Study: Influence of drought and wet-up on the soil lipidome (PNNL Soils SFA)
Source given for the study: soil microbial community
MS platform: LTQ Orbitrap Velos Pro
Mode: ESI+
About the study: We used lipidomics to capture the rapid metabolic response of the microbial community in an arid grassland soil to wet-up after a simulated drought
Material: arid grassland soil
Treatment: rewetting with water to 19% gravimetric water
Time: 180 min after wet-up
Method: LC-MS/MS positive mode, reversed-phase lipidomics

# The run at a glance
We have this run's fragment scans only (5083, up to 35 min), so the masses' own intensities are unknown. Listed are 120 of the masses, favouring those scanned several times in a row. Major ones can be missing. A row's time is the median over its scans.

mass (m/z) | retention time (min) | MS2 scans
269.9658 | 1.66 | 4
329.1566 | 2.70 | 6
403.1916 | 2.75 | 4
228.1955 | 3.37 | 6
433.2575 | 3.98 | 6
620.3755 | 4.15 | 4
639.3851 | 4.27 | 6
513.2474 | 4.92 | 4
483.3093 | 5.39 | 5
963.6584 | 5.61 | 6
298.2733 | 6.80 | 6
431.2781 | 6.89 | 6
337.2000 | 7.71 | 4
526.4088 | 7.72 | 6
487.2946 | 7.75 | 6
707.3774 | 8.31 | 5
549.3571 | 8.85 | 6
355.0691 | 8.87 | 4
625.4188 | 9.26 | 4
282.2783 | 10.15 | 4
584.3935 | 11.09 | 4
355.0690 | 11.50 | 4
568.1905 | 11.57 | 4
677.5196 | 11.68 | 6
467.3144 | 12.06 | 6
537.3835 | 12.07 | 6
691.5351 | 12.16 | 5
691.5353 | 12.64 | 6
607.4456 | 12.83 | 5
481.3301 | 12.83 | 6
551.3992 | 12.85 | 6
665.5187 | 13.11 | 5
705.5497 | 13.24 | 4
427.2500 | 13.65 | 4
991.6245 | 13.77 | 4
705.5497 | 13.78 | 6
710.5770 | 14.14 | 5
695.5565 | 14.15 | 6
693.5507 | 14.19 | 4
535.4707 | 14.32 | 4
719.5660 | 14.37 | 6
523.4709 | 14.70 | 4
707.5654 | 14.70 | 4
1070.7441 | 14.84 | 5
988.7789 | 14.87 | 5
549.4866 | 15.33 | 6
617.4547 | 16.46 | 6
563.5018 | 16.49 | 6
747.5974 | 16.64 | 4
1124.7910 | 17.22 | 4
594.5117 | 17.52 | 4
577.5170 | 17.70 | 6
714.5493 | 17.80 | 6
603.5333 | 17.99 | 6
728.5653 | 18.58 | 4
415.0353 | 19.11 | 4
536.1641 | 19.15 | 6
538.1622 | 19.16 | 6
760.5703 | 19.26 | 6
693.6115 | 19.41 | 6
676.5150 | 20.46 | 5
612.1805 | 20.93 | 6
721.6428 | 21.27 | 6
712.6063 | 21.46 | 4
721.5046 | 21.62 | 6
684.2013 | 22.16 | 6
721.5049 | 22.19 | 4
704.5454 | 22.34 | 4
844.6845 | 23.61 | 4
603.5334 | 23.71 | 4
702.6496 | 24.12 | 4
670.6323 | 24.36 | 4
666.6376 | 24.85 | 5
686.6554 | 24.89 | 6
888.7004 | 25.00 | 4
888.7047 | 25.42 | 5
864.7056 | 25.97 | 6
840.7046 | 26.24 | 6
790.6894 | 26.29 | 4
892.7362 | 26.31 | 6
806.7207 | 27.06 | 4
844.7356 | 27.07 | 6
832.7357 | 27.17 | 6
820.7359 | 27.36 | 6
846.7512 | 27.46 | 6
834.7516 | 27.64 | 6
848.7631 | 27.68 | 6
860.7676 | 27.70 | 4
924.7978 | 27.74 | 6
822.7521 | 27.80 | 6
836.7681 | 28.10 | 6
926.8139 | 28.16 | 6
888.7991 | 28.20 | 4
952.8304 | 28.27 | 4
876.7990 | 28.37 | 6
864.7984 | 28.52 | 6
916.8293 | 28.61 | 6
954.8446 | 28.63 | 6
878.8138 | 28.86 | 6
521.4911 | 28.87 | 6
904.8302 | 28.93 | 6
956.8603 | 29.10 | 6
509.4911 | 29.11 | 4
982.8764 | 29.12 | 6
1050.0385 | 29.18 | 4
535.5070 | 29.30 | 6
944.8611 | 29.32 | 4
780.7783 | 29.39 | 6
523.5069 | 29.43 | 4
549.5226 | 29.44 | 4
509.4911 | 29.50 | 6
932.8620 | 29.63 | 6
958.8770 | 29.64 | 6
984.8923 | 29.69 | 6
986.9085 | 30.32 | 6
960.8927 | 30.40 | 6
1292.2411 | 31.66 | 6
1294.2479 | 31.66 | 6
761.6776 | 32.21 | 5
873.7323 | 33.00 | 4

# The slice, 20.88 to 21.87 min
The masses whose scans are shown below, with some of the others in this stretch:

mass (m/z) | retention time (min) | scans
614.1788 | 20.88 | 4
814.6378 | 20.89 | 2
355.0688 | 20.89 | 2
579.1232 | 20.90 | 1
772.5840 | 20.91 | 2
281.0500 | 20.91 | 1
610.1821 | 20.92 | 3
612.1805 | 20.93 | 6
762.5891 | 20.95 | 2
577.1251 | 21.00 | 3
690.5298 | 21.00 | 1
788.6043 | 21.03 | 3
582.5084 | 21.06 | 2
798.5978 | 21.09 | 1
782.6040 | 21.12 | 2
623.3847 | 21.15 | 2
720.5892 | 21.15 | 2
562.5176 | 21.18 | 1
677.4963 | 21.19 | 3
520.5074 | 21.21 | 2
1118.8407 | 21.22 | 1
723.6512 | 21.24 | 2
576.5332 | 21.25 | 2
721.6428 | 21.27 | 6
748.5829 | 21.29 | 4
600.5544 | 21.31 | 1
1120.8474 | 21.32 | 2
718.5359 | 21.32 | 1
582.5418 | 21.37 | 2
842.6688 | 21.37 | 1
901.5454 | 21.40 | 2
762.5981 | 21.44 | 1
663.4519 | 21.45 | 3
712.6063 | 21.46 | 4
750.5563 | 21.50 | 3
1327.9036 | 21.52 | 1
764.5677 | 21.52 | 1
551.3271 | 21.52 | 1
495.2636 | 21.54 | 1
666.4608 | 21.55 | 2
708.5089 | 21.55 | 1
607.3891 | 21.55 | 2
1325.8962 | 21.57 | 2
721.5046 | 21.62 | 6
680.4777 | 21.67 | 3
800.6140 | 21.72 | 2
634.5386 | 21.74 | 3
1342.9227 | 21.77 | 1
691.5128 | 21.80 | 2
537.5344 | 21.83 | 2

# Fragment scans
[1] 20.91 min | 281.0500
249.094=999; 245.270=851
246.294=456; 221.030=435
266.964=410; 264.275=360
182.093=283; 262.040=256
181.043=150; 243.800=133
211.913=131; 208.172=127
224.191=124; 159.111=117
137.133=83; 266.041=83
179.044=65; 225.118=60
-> Precursor loses C2H4O2 to 221.030.

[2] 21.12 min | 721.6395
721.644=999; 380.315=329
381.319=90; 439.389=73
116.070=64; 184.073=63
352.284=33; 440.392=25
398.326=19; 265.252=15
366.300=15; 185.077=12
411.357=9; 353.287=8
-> Ranked ion formulas (unconfirmed): C44H85N2O5+ 0.08. Small ions: 116.070 C5H10NO2+.

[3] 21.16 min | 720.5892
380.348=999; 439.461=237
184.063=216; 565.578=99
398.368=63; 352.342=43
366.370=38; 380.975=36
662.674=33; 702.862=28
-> Ion formula C40H83NO7P+; adduct and structure open. This scan alone may not settle the call. Much of the strong signal is not assigned to this ion.

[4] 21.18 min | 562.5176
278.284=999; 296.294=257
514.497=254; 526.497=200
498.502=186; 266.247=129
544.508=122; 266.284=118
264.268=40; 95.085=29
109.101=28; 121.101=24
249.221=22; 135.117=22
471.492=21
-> Tentatively the lipid Cer 36:3;O2 (C36H67NO3, [M+H]+).

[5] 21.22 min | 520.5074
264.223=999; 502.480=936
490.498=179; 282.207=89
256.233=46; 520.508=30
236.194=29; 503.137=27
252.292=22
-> Ion formula C34H66NO2+; adduct and structure open. This scan alone may not settle the call. Much of the strong signal is not assigned to this ion.

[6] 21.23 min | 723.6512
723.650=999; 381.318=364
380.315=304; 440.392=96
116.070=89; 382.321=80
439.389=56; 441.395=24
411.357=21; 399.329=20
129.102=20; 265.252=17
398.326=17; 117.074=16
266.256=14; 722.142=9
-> Small ions: 129.102 C6H13N2O+, 116.070 C5H10NO2+.

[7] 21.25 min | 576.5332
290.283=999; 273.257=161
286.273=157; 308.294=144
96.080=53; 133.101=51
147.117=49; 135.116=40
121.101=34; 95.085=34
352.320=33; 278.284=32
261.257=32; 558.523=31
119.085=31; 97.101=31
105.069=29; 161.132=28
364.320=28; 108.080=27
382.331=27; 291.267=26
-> Likely the lipid Cer 37:3;O2 (C37H69NO3, [M+H]+).

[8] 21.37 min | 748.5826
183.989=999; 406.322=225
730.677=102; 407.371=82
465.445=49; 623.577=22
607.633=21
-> Ion formula C41H83NO8P+; adduct and structure open. This scan alone may not settle the call.

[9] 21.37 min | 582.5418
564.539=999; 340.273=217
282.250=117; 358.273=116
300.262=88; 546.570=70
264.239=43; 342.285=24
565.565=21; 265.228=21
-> Best ion formula, uncertain: C36H72NO4+. This scan alone may not settle the call.

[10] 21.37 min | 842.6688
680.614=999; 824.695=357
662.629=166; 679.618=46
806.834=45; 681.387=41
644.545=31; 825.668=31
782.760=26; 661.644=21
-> Best ion formula, uncertain: C48H92NO10+.

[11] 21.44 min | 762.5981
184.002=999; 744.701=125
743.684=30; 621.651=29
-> Best ion formula, uncertain: C42H85NO8P+.

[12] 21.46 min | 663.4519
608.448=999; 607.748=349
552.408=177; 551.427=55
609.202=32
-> Ion formula C42H64O4P+; adduct and structure open. This scan alone may not settle the call. Much of the strong signal is not assigned to this ion.

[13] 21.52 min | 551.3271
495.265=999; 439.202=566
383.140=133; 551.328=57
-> Fragments: 495.265 C30H40O4P+, 439.202 C26H32O4P+, 383.140 C22H24O4P+. C34H48O4P+; most likely C34H47O4P as [M+H]+. No structure assigned.
Candidates for C34H47O4P [M+H]+, with the chance of each: bis(2,4-ditert-butylphenyl) phenyl phosphate, CC(C)(C)c1ccc(OP(=O)(Oc2ccccc2)Oc2ccc(C(C)(C)C)cc2C(C)(C)C)c(C(C)(C)C)c1: 0.28; CC(C)(C)c1ccc(OP(=O)(Oc2ccc(C(C)(C)C)cc2)Oc2ccc(C(C)(C)C)cc2C(C)(C)C)cc1 (in silico): 0.03; not listed: 0.69

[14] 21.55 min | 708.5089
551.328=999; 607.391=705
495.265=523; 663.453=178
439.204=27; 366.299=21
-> Ranked ion formulas (unconfirmed): C44H71NO4P+ 0.11. Precursor loses C2H7N to 663.453.

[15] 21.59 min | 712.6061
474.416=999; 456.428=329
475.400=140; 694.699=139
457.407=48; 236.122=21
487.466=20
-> C42H82NO7+; most likely C42H81NO7 as [M+H]+. No structure assigned. Likely class: Glycerolipids. This scan alone may not settle the call.

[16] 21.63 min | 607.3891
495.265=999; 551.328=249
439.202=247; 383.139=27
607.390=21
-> Fragment formulas: 551.328 C34H48O4P+, 495.265 C30H40O4P+, 439.202 C26H32O4P+. C38H56O4P+; most likely C38H55O4P as [M+H]+. No structure assigned. Likely class: Organic phosphoric acids and derivatives.
Candidates for C38H55O4P [M+H]+, with the chance of each: CC(C)(C)c1ccc(OP(=O)(Oc2ccc(C(C)(C)C)cc2C(C)(C)C)Oc2ccc(C(C)(C)C)cc2C(C)(C)C)cc1 (in silico): 0.16; (2-tert-butylphenyl) bis(2,4-ditert-butylphenyl) phosphate, CC(C)(C)c1ccc(OP(=O)(Oc2ccccc2C(C)(C)C)Oc2ccc(C(C)(C)C)cc2C(C)(C)C)c(C(C)(C)C)c1: 0.04; not listed: 0.80

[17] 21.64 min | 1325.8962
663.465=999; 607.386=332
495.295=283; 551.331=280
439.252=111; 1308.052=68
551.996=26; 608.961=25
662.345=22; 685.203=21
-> Ion formula C84H127O8P2+; adduct and structure open. This ion alone may not settle the call. Much of the strong signal is not assigned to this ion.

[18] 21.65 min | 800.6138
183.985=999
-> Best ion formula, uncertain: C45H87NO8P+. This scan alone may not settle the call. Much of the strong signal is not assigned to this ion.

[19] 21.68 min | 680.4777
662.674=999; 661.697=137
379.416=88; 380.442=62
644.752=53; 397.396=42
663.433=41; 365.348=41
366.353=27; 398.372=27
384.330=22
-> Best ion formula, uncertain: C42H67NO4P+. This ion alone may not settle the call. Much of the strong signal is not assigned to this ion.

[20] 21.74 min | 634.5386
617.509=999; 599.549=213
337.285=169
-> Reads as inorganic or metal-containing ion.

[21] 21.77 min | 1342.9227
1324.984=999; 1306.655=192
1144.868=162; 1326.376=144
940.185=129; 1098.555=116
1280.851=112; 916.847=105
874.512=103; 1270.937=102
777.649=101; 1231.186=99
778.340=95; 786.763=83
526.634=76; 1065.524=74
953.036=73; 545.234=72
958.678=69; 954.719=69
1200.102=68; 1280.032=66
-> Ion formula C84H130NO8P2+; adduct and structure open. This ion alone may not settle the call.

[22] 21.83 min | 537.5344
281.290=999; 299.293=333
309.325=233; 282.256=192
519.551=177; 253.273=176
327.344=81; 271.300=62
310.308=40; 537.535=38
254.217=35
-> Ion formula C34H69N2O2+; adduct and structure open. This scan alone may not settle the call. Much of the strong signal is not assigned to this ion.

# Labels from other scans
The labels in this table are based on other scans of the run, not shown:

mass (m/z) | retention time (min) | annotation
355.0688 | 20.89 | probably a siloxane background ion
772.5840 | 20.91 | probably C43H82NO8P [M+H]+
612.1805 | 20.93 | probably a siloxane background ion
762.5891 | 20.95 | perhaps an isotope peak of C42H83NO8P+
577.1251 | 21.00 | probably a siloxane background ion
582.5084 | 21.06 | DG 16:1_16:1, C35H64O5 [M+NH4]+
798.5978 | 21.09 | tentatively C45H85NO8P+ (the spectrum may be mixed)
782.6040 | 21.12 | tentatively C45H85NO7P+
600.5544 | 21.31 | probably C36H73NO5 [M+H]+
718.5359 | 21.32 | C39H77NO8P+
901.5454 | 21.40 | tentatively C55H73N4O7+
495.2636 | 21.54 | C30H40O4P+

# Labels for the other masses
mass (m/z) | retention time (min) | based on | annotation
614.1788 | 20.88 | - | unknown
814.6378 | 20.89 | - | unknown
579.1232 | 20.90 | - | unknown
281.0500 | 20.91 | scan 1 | unknown
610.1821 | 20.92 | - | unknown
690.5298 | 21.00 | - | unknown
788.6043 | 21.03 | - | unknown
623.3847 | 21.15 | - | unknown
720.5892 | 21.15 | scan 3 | probably C40H83NO7P+ (the spectrum may be mixed)
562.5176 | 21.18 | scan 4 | tentatively Cer 36:3;O2, C36H67NO3 [M+H]+
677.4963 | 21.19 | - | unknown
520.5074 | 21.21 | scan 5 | probably C34H66NO2+ (the spectrum may be mixed)
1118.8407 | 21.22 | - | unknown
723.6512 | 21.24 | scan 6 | unknown
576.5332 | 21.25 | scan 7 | likely Cer 37:3;O2, C37H69NO3 [M+H]+
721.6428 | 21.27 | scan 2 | unknown
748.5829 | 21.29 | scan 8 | probably C41H83NO8P+
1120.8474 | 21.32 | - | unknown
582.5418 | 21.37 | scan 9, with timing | probably [M+H-H2O]+ of the molecule that gives 600.5544 (C36H73NO5)
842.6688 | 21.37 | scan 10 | tentatively C48H92NO10+
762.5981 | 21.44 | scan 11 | tentatively C42H85NO8P+
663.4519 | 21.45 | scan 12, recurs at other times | probably C42H64O4P+ (the spectrum may be mixed) (perhaps background, or a peak's tail)
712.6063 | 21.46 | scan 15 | probably C42H81NO7 [M+H]+
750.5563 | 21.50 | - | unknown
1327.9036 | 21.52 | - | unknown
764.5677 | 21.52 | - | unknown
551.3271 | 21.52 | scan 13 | probably C34H47O4P [M+H]+
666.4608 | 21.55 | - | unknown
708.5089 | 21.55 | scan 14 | unknown
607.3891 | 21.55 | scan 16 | probably C38H55O4P [M+H]+
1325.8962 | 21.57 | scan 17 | probably C84H127O8P2+ (the spectrum may be mixed)
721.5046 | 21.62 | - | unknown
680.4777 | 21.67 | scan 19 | tentatively C42H67NO4P+ (the spectrum may be mixed)
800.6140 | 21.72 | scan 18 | tentatively C45H87NO8P+ (the spectrum may be mixed)
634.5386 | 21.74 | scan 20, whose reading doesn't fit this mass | unknown
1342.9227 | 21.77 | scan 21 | probably C84H130NO8P2+
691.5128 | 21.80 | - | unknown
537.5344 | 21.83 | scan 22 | probably C34H69N2O2+ (the spectrum may be mixed)

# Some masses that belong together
- At 21.31 min, 2 masses probably come from one molecule, C36H73NO5: 600.5544 [M+H]+ and 582.5418 [M+H-H2O]+.